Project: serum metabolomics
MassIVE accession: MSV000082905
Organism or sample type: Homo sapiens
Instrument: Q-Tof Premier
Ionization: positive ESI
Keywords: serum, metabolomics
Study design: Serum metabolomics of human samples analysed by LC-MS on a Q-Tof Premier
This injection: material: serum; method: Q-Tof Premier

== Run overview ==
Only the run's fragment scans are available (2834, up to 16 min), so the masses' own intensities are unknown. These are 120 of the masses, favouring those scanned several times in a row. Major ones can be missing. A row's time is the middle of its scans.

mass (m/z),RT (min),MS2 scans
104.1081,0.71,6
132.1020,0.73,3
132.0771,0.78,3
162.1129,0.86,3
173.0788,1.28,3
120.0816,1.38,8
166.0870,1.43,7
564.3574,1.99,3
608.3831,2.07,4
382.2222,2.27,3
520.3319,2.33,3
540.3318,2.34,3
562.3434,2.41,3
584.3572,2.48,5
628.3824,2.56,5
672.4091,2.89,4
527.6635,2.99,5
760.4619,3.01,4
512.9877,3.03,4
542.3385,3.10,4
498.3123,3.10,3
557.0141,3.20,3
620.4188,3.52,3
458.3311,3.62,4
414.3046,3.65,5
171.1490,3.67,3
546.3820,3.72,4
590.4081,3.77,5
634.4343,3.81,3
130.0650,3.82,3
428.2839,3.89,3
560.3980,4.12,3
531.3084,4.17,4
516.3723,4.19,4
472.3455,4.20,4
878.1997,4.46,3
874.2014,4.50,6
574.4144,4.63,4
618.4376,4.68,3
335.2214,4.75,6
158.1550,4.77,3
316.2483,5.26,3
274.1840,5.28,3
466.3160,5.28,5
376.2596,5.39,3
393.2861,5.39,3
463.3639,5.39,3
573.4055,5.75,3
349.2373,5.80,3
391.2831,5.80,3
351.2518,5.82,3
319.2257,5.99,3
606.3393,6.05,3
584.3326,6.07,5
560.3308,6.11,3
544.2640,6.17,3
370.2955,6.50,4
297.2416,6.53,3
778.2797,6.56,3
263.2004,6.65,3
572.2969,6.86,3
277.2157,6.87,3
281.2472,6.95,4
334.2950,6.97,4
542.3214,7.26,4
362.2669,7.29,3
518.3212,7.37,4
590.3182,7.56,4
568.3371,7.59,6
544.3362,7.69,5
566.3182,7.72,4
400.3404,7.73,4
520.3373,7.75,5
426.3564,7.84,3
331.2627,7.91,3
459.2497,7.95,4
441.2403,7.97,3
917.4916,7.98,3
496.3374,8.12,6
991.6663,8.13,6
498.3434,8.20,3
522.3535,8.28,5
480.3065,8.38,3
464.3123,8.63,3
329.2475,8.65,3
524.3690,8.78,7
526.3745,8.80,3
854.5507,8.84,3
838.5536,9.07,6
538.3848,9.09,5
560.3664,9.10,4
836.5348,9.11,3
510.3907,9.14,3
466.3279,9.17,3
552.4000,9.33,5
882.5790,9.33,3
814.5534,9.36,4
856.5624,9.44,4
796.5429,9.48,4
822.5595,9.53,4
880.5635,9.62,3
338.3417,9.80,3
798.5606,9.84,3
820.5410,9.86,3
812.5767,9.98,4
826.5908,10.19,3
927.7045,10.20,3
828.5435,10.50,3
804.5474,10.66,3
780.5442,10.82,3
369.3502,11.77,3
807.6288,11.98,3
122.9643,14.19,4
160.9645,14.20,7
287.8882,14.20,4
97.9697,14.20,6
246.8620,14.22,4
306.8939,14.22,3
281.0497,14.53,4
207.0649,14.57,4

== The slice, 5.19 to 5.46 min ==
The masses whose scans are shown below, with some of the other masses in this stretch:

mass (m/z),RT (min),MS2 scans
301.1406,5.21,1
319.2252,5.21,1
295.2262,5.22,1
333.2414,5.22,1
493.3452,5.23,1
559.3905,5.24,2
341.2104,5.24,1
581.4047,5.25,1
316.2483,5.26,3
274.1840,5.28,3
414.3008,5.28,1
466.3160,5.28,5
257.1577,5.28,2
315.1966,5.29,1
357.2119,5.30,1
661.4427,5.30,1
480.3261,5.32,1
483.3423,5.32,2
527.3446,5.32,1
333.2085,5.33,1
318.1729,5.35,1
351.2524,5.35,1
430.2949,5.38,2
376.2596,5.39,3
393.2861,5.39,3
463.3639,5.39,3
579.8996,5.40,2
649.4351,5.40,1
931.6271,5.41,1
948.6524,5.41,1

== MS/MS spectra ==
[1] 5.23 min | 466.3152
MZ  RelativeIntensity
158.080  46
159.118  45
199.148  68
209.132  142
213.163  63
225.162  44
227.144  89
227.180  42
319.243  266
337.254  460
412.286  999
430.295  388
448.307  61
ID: Level 2: glycocholic acid | C26H43NO6 | [M+H]+ | CC(CCC(=O)NCC(=O)O)C1CCC2C3C(O)CC4CC(O)CCC4(C)C3CC(O)C12C. Class: Steroids and steroid derivatives.
Assigned peaks:
- 159.118 C12H15+
- 199.148 C15H19+
- 209.132 C16H17+
- 227.144 C16H19O+
- 227.180 C17H23+
- 319.243 C24H31+
- 337.254 C24H33O+
- 412.286 C26H38NO3+
- 430.295 C26H40NO4+
- 448.307 C26H42NO5+

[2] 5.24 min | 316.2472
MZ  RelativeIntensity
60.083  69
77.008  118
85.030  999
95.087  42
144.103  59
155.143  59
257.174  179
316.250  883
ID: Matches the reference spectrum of CAR 10:0: C17H33NO4, ion [M+H]+. Class: acylcarnitine.
Assigned peaks:
- 85.030 C4H5O2+
- 95.087 C7H11+
- 144.103 C7H14NO2+
- 155.143 C10H19O+
- 257.174 C14H25O4+
- 316.250 C17H34NO4+ (precursor)

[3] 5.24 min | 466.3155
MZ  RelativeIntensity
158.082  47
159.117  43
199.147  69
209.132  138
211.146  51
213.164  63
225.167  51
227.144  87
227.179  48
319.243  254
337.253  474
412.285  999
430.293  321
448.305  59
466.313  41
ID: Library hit: glycocholic acid; C26H43NO6; [M+H]+; CC(CCC(=O)NCC(=O)O)C1CCC2C3C(O)CC4CC(O)CCC4(C)C3CC(O)C12C. (Lipids and lipid-like molecules > Steroids and steroid derivatives).
Assigned peaks:
- 158.082 C7H12NO3+
- 159.117 C12H15+
- 209.132 C16H17+
- 213.164 C16H21+
- 227.144 C16H19O+
- 227.179 C17H23+
- 319.243 C24H31+
- 337.253 C24H33O+
- 412.285 C26H38NO3+
- 448.305 C26H42NO5+
- 466.313 C26H44NO6+ (precursor)

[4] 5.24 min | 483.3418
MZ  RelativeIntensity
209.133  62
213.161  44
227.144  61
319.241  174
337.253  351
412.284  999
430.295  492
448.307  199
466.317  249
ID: Appears at about the same time as scan 1, and the two masses fit one molecule, C26H43NO6, as [M+H]+ there and [M+NH4]+ here. Level 3: C26H43NO6 | [M+NH4]+ | glycocholic acid or isomer | CC(CCC(=O)NCC(=O)O)C1CCC2C3C(O)CC4CC(O)CCC4(C)C3CC(O)C12C.
Assigned peaks:
- 209.133 C16H17+
- 213.161 C11H21N2O2+
- 227.144 C16H19O+
- 337.253 C24H33O+
- 430.295 C26H40NO4+

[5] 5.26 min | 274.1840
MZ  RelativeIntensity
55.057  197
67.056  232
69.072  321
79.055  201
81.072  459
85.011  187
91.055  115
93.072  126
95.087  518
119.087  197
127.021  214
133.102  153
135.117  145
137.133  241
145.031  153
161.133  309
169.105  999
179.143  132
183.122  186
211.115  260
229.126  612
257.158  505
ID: The ion is C14H28NO2S+.
Assigned peaks:
- 79.055 C6H7+
- 81.072 C6H9+
- 85.011 C4H5S+
- 91.055 C7H7+
- 93.072 C7H9+
- 95.087 C7H11+
- 119.087 C9H11+
- 127.021 C6H7OS+
- 133.102 C10H13+
- 135.117 C10H15+
- 137.133 C10H17+
- 161.133 C12H17+
- 169.105 C10H17S+
- 179.143 C12H19O+
- 183.122 C11H19S+
- 211.115 C12H19OS+
- 229.126 C12H21O2S+
- 257.158 C14H25O2S+

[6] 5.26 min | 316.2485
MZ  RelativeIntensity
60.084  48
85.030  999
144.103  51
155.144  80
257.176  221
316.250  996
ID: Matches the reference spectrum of CAR 10:0: C17H33NO4, ion [M+H]+. Class: acylcarnitine.
Assigned peaks:
- 144.103 C7H14NO2+
- 155.144 C10H19O+
- 257.176 C14H25O4+
- 316.250 C17H34NO4+ (precursor)

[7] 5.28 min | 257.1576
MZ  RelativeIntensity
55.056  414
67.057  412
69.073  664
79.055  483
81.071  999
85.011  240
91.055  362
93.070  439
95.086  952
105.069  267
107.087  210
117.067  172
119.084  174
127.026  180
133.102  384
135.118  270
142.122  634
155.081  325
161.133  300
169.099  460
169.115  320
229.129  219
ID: Best ion formula, uncertain: C14H25O2S+. A better scan would help confirm this.

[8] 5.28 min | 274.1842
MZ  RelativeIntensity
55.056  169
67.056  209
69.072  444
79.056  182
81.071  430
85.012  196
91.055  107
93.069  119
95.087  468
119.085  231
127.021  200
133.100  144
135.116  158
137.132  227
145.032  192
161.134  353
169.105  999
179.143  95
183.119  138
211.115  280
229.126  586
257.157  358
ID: The ion is C14H28NO2S+.
Assigned peaks:
- 79.056 C6H7+
- 81.071 C6H9+
- 85.012 C4H5S+
- 91.055 C7H7+
- 95.087 C7H11+
- 119.085 C9H11+
- 127.021 C6H7OS+
- 137.132 C10H17+
- 145.032 C6H9O2S+
- 161.134 C12H17+
- 169.105 C10H17S+
- 179.143 C12H19O+
- 211.115 C12H19OS+
- 229.126 C12H21O2S+
- 257.157 C14H25O2S+

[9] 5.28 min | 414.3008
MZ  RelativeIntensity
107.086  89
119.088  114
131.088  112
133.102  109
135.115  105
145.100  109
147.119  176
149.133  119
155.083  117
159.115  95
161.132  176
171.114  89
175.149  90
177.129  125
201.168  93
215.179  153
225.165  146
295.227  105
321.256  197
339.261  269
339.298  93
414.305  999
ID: Best ion formula, uncertain: C26H40NO3+.

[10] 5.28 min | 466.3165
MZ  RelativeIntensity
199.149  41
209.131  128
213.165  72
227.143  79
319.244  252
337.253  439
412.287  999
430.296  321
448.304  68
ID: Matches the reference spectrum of glycocholic acid. Formula C26H43NO6, ion [M+H]+, structure CC(CCC(=O)NCC(=O)O)C1CCC2C3C(O)CC4CC(O)CCC4(C)C3CC(O)C12C.
Assigned peaks:
- 199.149 C15H19+
- 213.165 C16H21+
- 227.143 C16H19O+
- 319.244 C24H31+
- 337.253 C24H33O+
- 412.287 C26H38NO3+
- 430.296 C26H40NO4+

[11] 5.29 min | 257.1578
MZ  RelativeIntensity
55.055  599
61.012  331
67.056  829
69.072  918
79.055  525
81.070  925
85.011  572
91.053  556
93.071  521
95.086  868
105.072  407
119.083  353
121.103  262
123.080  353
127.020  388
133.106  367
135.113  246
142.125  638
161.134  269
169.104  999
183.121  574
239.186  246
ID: Best ion formula, uncertain: C14H25O2S+. A better scan would help confirm this.
Assigned peaks:
- 55.055 C4H7+
- 61.012 C2H5S+
- 79.055 C6H7+
- 81.070 C6H9+
- 85.011 C4H5S+
- 93.071 C7H9+
- 95.086 C7H11+
- 105.072 C8H9+
- 121.103 C9H13+
- 123.080 C8H11O+
- 133.106 C7H17S+
- 161.134 C12H17+
- 169.104 C10H17S+
- 183.121 C11H19S+

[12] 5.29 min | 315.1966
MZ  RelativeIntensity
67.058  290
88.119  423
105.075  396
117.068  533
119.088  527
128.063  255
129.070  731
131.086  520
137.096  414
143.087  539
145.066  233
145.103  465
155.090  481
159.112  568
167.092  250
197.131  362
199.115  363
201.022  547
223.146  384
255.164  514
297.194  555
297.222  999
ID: By mass alone: 145.103 C11H13+, 143.087 C11H11+. Formula: undetermined. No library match.

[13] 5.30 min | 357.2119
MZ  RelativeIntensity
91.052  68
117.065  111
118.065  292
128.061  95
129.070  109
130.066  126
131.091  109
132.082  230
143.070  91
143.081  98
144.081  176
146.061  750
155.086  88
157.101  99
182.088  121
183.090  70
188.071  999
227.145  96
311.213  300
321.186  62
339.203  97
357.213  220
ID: Best ion formula, uncertain: C16H29N4O5+. This spectrum alone may not be enough to confirm it.
Assigned peaks:
- 117.065 C4H9N2O2+
- 118.065 C8H8N+
- 129.070 C10H9+
- 130.066 C9H8N+
- 132.082 C9H10N+
- 143.070 C7H11O3+
- 143.081 C6H11N2O2+
- 144.081 C10H10N+
- 146.061 C9H8NO+
- 155.086 C12H11+
- 157.101 C12H13+
- 188.071 C11H10NO2+
- 339.203 C16H27N4O4+
- 357.213 C16H29N4O5+ (precursor)

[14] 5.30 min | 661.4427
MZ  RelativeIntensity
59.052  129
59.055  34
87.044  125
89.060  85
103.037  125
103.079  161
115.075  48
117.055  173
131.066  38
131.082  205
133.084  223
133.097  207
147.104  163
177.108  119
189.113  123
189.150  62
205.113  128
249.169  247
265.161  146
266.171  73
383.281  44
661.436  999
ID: By mass alone: 133.097 C5H13N2O2+, 117.055 C5H9O3+, 89.060 C4H9O2+, 87.044 C4H7O2+. Possible markers: 89.060 (polyethylene glycol unit). Formula: undetermined. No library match.

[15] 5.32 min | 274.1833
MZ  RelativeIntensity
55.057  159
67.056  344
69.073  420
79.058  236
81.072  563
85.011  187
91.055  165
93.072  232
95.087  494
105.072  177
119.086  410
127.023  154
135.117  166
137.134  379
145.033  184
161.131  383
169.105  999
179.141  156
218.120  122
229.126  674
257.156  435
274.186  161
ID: The ion is C14H28NO2S+.
Assigned peaks:
- 85.011 C4H5S+
- 91.055 C7H7+
- 95.087 C7H11+
- 105.072 C8H9+
- 119.086 C9H11+
- 135.117 C10H15+
- 137.134 C10H17+
- 145.033 C6H9O2S+
- 169.105 C10H17S+
- 218.120 C10H20NO2S+
- 229.126 C12H21O2S+
- 274.186 C14H28NO2S+ (precursor)

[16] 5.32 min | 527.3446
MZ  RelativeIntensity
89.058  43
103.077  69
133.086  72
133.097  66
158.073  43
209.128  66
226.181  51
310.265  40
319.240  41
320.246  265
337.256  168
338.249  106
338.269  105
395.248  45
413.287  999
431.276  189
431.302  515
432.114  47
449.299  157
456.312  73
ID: Precursor loses C6H6 to 449.299. By mass alone: 133.097 C5H13N2O2+, 103.077 C5H11O2+. Formula: undetermined. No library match.

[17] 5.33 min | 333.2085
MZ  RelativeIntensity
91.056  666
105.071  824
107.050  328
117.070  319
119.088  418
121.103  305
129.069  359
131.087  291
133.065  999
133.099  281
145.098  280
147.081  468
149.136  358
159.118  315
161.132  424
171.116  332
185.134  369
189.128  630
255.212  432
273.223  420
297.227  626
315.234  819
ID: By mass alone: 159.118 C12H15+, 121.103 C9H13+, 117.070 C9H9+, 105.071 C8H9+. Formula: undetermined. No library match.

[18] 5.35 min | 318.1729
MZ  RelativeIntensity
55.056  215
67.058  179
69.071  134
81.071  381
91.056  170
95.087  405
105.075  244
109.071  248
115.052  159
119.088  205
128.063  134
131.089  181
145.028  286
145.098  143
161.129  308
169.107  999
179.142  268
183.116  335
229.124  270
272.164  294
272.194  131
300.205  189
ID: By mass alone: 95.087 C7H11+, 81.071 C6H9+, 69.071 C5H9+. Formula: undetermined. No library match.

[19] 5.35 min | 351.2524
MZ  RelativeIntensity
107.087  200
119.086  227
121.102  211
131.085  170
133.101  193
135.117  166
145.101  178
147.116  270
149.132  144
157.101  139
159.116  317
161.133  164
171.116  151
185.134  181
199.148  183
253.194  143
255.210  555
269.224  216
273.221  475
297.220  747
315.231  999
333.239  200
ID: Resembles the [M+H-H2O]+ spectrum of aphidicolin (CC1(CO)C(O)CCC2(C)C1CCC1CC3CC12CCC3(O)CO, m/z 321.2424); the precursor differs by +CH2O. 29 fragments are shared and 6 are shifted. Ion formula C21H35O4+. The scaffold is a hypothesis.
Assigned peaks:
- 107.087 C8H11+
- 119.086 C9H11+
- 121.102 C9H13+
- 131.085 C10H11+
- 133.101 C10H13+
- 135.117 C10H15+
- 145.101 C11H13+
- 147.116 C11H15+
- 149.132 C11H17+
- 157.101 C12H13+
- 161.133 C12H17+
- 185.134 C14H17+
- 255.210 C19H27+
- 273.221 C19H29O+
- 297.220 C21H29O+
- 315.231 C21H31O2+

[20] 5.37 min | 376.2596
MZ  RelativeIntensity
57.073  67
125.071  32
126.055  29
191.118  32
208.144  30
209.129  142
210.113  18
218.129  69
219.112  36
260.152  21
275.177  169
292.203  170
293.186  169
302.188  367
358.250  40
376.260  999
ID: Tentatively CC(C)(C)C(=O)Nc1cc(NC(=O)C(C)(C)C)cc(NC(=O)C(C)(C)C)c1 (C21H33N3O3, [M+H]+). Likely class: Benzene and substituted derivatives.
Assigned peaks:
- 125.071 C6H9N2O+
- 126.055 C6H8NO2+
- 191.118 C11H15N2O+
- 208.144 C11H18N3O+
- 209.129 C11H17N2O2+
- 210.113 C11H16NO3+
- 218.129 C12H16N3O+
- 219.112 C12H15N2O2+
- 275.177 C16H23N2O2+
- 292.203 C16H26N3O2+
- 293.186 C16H25N2O3+
- 302.188 C17H24N3O2+
- 358.250 C21H32N3O2+
- 376.260 C21H34N3O3+ (precursor)
Chance of each structure for C21H33N3O3 [M+H]+:
- 0.69 CC(C)(C)C(=O)Nc1cc(NC(=O)C(C)(C)C)cc(NC(=O)C(C)(C)C)c1
- 0.31 other

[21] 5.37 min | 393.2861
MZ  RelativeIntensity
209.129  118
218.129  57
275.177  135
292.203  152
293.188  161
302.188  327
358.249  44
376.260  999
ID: Appears at about the same time as scan 20, and the two masses fit one molecule, C21H33N3O3, as [M+H]+ there and [M+NH4]+ here. Tentatively CC(C)(C)C(=O)Nc1cc(NC(=O)C(C)(C)C)cc(NC(=O)C(C)(C)C)c1 (C21H33N3O3, [M+NH4]+). Likely class: Benzene and substituted derivatives.
Assigned peaks:
- 209.129 C11H17N2O2+
- 218.129 C12H16N3O+
- 275.177 C16H23N2O2+
- 292.203 C16H26N3O2+
- 293.188 C16H25N2O3+
- 358.249 C21H32N3O2+
- 376.260 C21H34N3O3+
Chance of each structure for C21H33N3O3 [M+NH4]+:
- 0.64 CC(C)(C)C(=O)Nc1cc(NC(=O)C(C)(C)C)cc(NC(=O)C(C)(C)C)c1
- 0.05 N-[3,5-bis(2-methylbutanoylamino)phenyl]-2-methylbutanamide, CCC(C)C(=O)Nc1cc(NC(=O)C(C)CC)cc(NC(=O)C(C)CC)c1
- 0.31 other

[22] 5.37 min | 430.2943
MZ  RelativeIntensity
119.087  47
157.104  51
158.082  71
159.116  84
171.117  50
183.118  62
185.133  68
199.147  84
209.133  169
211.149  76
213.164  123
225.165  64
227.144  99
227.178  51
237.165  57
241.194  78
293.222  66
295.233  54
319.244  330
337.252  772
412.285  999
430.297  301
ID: The ion is C26H40NO4+. Likely class: Steroids and steroid derivatives.
Assigned peaks:
- 119.087 C9H11+
- 158.082 C7H12NO3+
- 171.117 C13H15+
- 183.118 C14H15+
- 185.133 C14H17+
- 199.147 C15H19+
- 209.133 C16H17+
- 211.149 C16H19+
- 213.164 C16H21+
- 225.165 C17H21+
- 227.144 C16H19O+
- 237.165 C18H21+
- 319.244 C24H31+
- 337.252 C24H33O+
- 412.285 C26H38NO3+
- 430.297 C26H40NO4+ (precursor)

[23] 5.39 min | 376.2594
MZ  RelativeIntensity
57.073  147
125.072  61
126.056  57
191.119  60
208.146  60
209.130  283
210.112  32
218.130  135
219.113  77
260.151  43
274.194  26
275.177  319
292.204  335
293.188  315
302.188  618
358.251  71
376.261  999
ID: Tentatively CC(C)(C)C(=O)Nc1cc(NC(=O)C(C)(C)C)cc(NC(=O)C(C)(C)C)c1 (C21H33N3O3, [M+H]+). Likely class: Benzene and substituted derivatives.
Assigned peaks:
- 125.072 C6H9N2O+
- 126.056 C6H8NO2+
- 191.119 C11H15N2O+
- 208.146 C11H18N3O+
- 209.130 C11H17N2O2+
- 210.112 C11H16NO3+
- 218.130 C12H16N3O+
- 219.113 C12H15N2O2+
- 275.177 C16H23N2O2+
- 292.204 C16H26N3O2+
- 293.188 C16H25N2O3+
- 302.188 C17H24N3O2+
- 358.251 C21H32N3O2+
- 376.261 C21H34N3O3+ (precursor)
Chance of each structure for C21H33N3O3 [M+H]+:
- 0.69 CC(C)(C)C(=O)Nc1cc(NC(=O)C(C)(C)C)cc(NC(=O)C(C)(C)C)c1
- 0.31 other

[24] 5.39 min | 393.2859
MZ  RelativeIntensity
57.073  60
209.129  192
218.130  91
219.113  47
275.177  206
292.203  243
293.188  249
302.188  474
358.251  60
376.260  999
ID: Appears at about the same time as scan 20, and the two masses fit one molecule, C21H33N3O3, as [M+H]+ there and [M+NH4]+ here. Tentatively CC(C)(C)C(=O)Nc1cc(NC(=O)C(C)(C)C)cc(NC(=O)C(C)(C)C)c1 (C21H33N3O3, [M+NH4]+).
Assigned peaks:
- 209.129 C11H17N2O2+
- 218.130 C12H16N3O+
- 219.113 C12H15N2O2+
- 275.177 C16H23N2O2+
- 292.203 C16H26N3O2+
- 293.188 C16H25N2O3+
- 358.251 C21H32N3O2+
- 376.260 C21H34N3O3+
Chance of each structure for C21H33N3O3 [M+NH4]+:
- 0.62 CC(C)(C)C(=O)Nc1cc(NC(=O)C(C)(C)C)cc(NC(=O)C(C)(C)C)c1
- 0.05 N-[3,5-bis(2-methylbutanoylamino)phenyl]-2-methylbutanamide, CCC(C)C(=O)Nc1cc(NC(=O)C(C)CC)cc(NC(=O)C(C)CC)c1
- 0.33 other

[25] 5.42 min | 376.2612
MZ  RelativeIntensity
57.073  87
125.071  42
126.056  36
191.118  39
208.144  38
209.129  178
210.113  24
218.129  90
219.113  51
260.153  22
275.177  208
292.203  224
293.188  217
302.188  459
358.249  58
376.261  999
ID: Tentatively CC(C)(C)C(=O)Nc1cc(NC(=O)C(C)(C)C)cc(NC(=O)C(C)(C)C)c1 (C21H33N3O3, [M+H]+). Likely class: Benzene and substituted derivatives.
Assigned peaks:
- 125.071 C6H9N2O+
- 126.056 C6H8NO2+
- 191.118 C11H15N2O+
- 208.144 C11H18N3O+
- 209.129 C11H17N2O2+
- 210.113 C11H16NO3+
- 218.129 C12H16N3O+
- 219.113 C12H15N2O2+
- 275.177 C16H23N2O2+
- 292.203 C16H26N3O2+
- 293.188 C16H25N2O3+
- 302.188 C17H24N3O2+
- 358.249 C21H32N3O2+
- 376.261 C21H34N3O3+ (precursor)
Chance of each structure for C21H33N3O3 [M+H]+:
- 0.69 CC(C)(C)C(=O)Nc1cc(NC(=O)C(C)(C)C)cc(NC(=O)C(C)(C)C)c1
- 0.31 other

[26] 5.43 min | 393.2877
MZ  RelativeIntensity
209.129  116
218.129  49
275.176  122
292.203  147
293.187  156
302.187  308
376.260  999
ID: Elutes with scan 20, and together they fit one molecule, C21H33N3O3, as [M+H]+ there and [M+NH4]+ here. Tentatively CC(C)(C)C(=O)Nc1cc(NC(=O)C(C)(C)C)cc(NC(=O)C(C)(C)C)c1 (C21H33N3O3, [M+NH4]+). Likely class: Benzene and substituted derivatives.
Assigned peaks:
- 209.129 C11H17N2O2+
- 218.129 C12H16N3O+
- 275.176 C16H23N2O2+
- 292.203 C16H26N3O2+
- 293.187 C16H25N2O3+
- 376.260 C21H34N3O3+
Chance of each structure for C21H33N3O3 [M+NH4]+:
- 0.63 CC(C)(C)C(=O)Nc1cc(NC(=O)C(C)(C)C)cc(NC(=O)C(C)(C)C)c1
- 0.05 N-[3,5-bis(2-methylbutanoylamino)phenyl]-2-methylbutanamide, CCC(C)C(=O)Nc1cc(NC(=O)C(C)CC)cc(NC(=O)C(C)CC)c1
- 0.32 other

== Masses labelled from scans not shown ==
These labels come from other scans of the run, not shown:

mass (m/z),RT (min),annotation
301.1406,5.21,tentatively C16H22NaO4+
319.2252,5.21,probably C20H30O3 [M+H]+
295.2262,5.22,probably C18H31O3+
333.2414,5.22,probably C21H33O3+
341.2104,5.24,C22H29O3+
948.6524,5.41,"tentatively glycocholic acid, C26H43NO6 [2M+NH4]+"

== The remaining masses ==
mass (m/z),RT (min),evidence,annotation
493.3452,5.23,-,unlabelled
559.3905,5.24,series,"likely an ethoxylated polymer, one of a series with steps of C2H4O"
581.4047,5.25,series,"likely an ethoxylated polymer, one of a series with steps of C2H4O"
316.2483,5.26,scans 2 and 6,"putatively CAR 10:0, C17H33NO4 [M+H]+"
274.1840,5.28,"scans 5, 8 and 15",C14H28NO2S+
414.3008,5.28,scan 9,tentatively C26H40NO3+
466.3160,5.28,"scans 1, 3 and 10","putatively glycocholic acid, C26H43NO6 [M+H]+"
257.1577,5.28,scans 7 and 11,tentatively C14H25O2S+
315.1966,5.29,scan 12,unlabelled
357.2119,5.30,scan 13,tentatively C16H29N4O5+
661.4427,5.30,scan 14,unlabelled
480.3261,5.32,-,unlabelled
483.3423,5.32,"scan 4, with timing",probably [M+NH4]+ of the molecule that gives 466.3160 (putatively glycocholic acid)
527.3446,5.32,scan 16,unlabelled
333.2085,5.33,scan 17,unlabelled
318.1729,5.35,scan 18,unlabelled
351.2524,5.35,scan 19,C21H35O4+
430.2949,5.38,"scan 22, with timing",probably [M+H-2H2O]+ of the molecule that gives 948.6524 (tentatively glycocholic acid)
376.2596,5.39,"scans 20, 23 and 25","tentatively CC(C)(C)C(=O)Nc1cc(NC(=O)C(C)(C)C)cc(NC(=O)C(C)(C)C)c1, C21H33N3O3 [M+H]+, usually a lab contaminant"
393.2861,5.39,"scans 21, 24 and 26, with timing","probably [M+NH4]+ of the molecule that gives 376.2596 (C21H33N3O3), usually a lab contaminant"
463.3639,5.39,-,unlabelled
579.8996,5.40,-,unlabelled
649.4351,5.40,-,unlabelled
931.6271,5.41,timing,probably [2M+H]+ of the molecule that gives 948.6524 (tentatively glycocholic acid)

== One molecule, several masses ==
- At 5.28 min, 2 masses probably come from one molecule, putatively glycocholic acid (C26H43NO6): 466.3160 [M+H]+ and 483.3423 [M+NH4]+.
- At 5.39 min, 2 masses probably come from one molecule, tentatively CC(C)(C)C(=O)Nc1cc(NC(=O)C(C)(C)C)cc(NC(=O)C(C)(C)C)c1 (C21H33N3O3), usually a lab contaminant: 376.2596 [M+H]+ and 393.2861 [M+NH4]+.
- At 5.41 min, 3 masses probably come from one molecule, tentatively glycocholic acid (C26H43NO6): 948.6524 [2M+NH4]+, 430.2949 [M+H-2H2O]+ and 931.6271 [2M+H]+.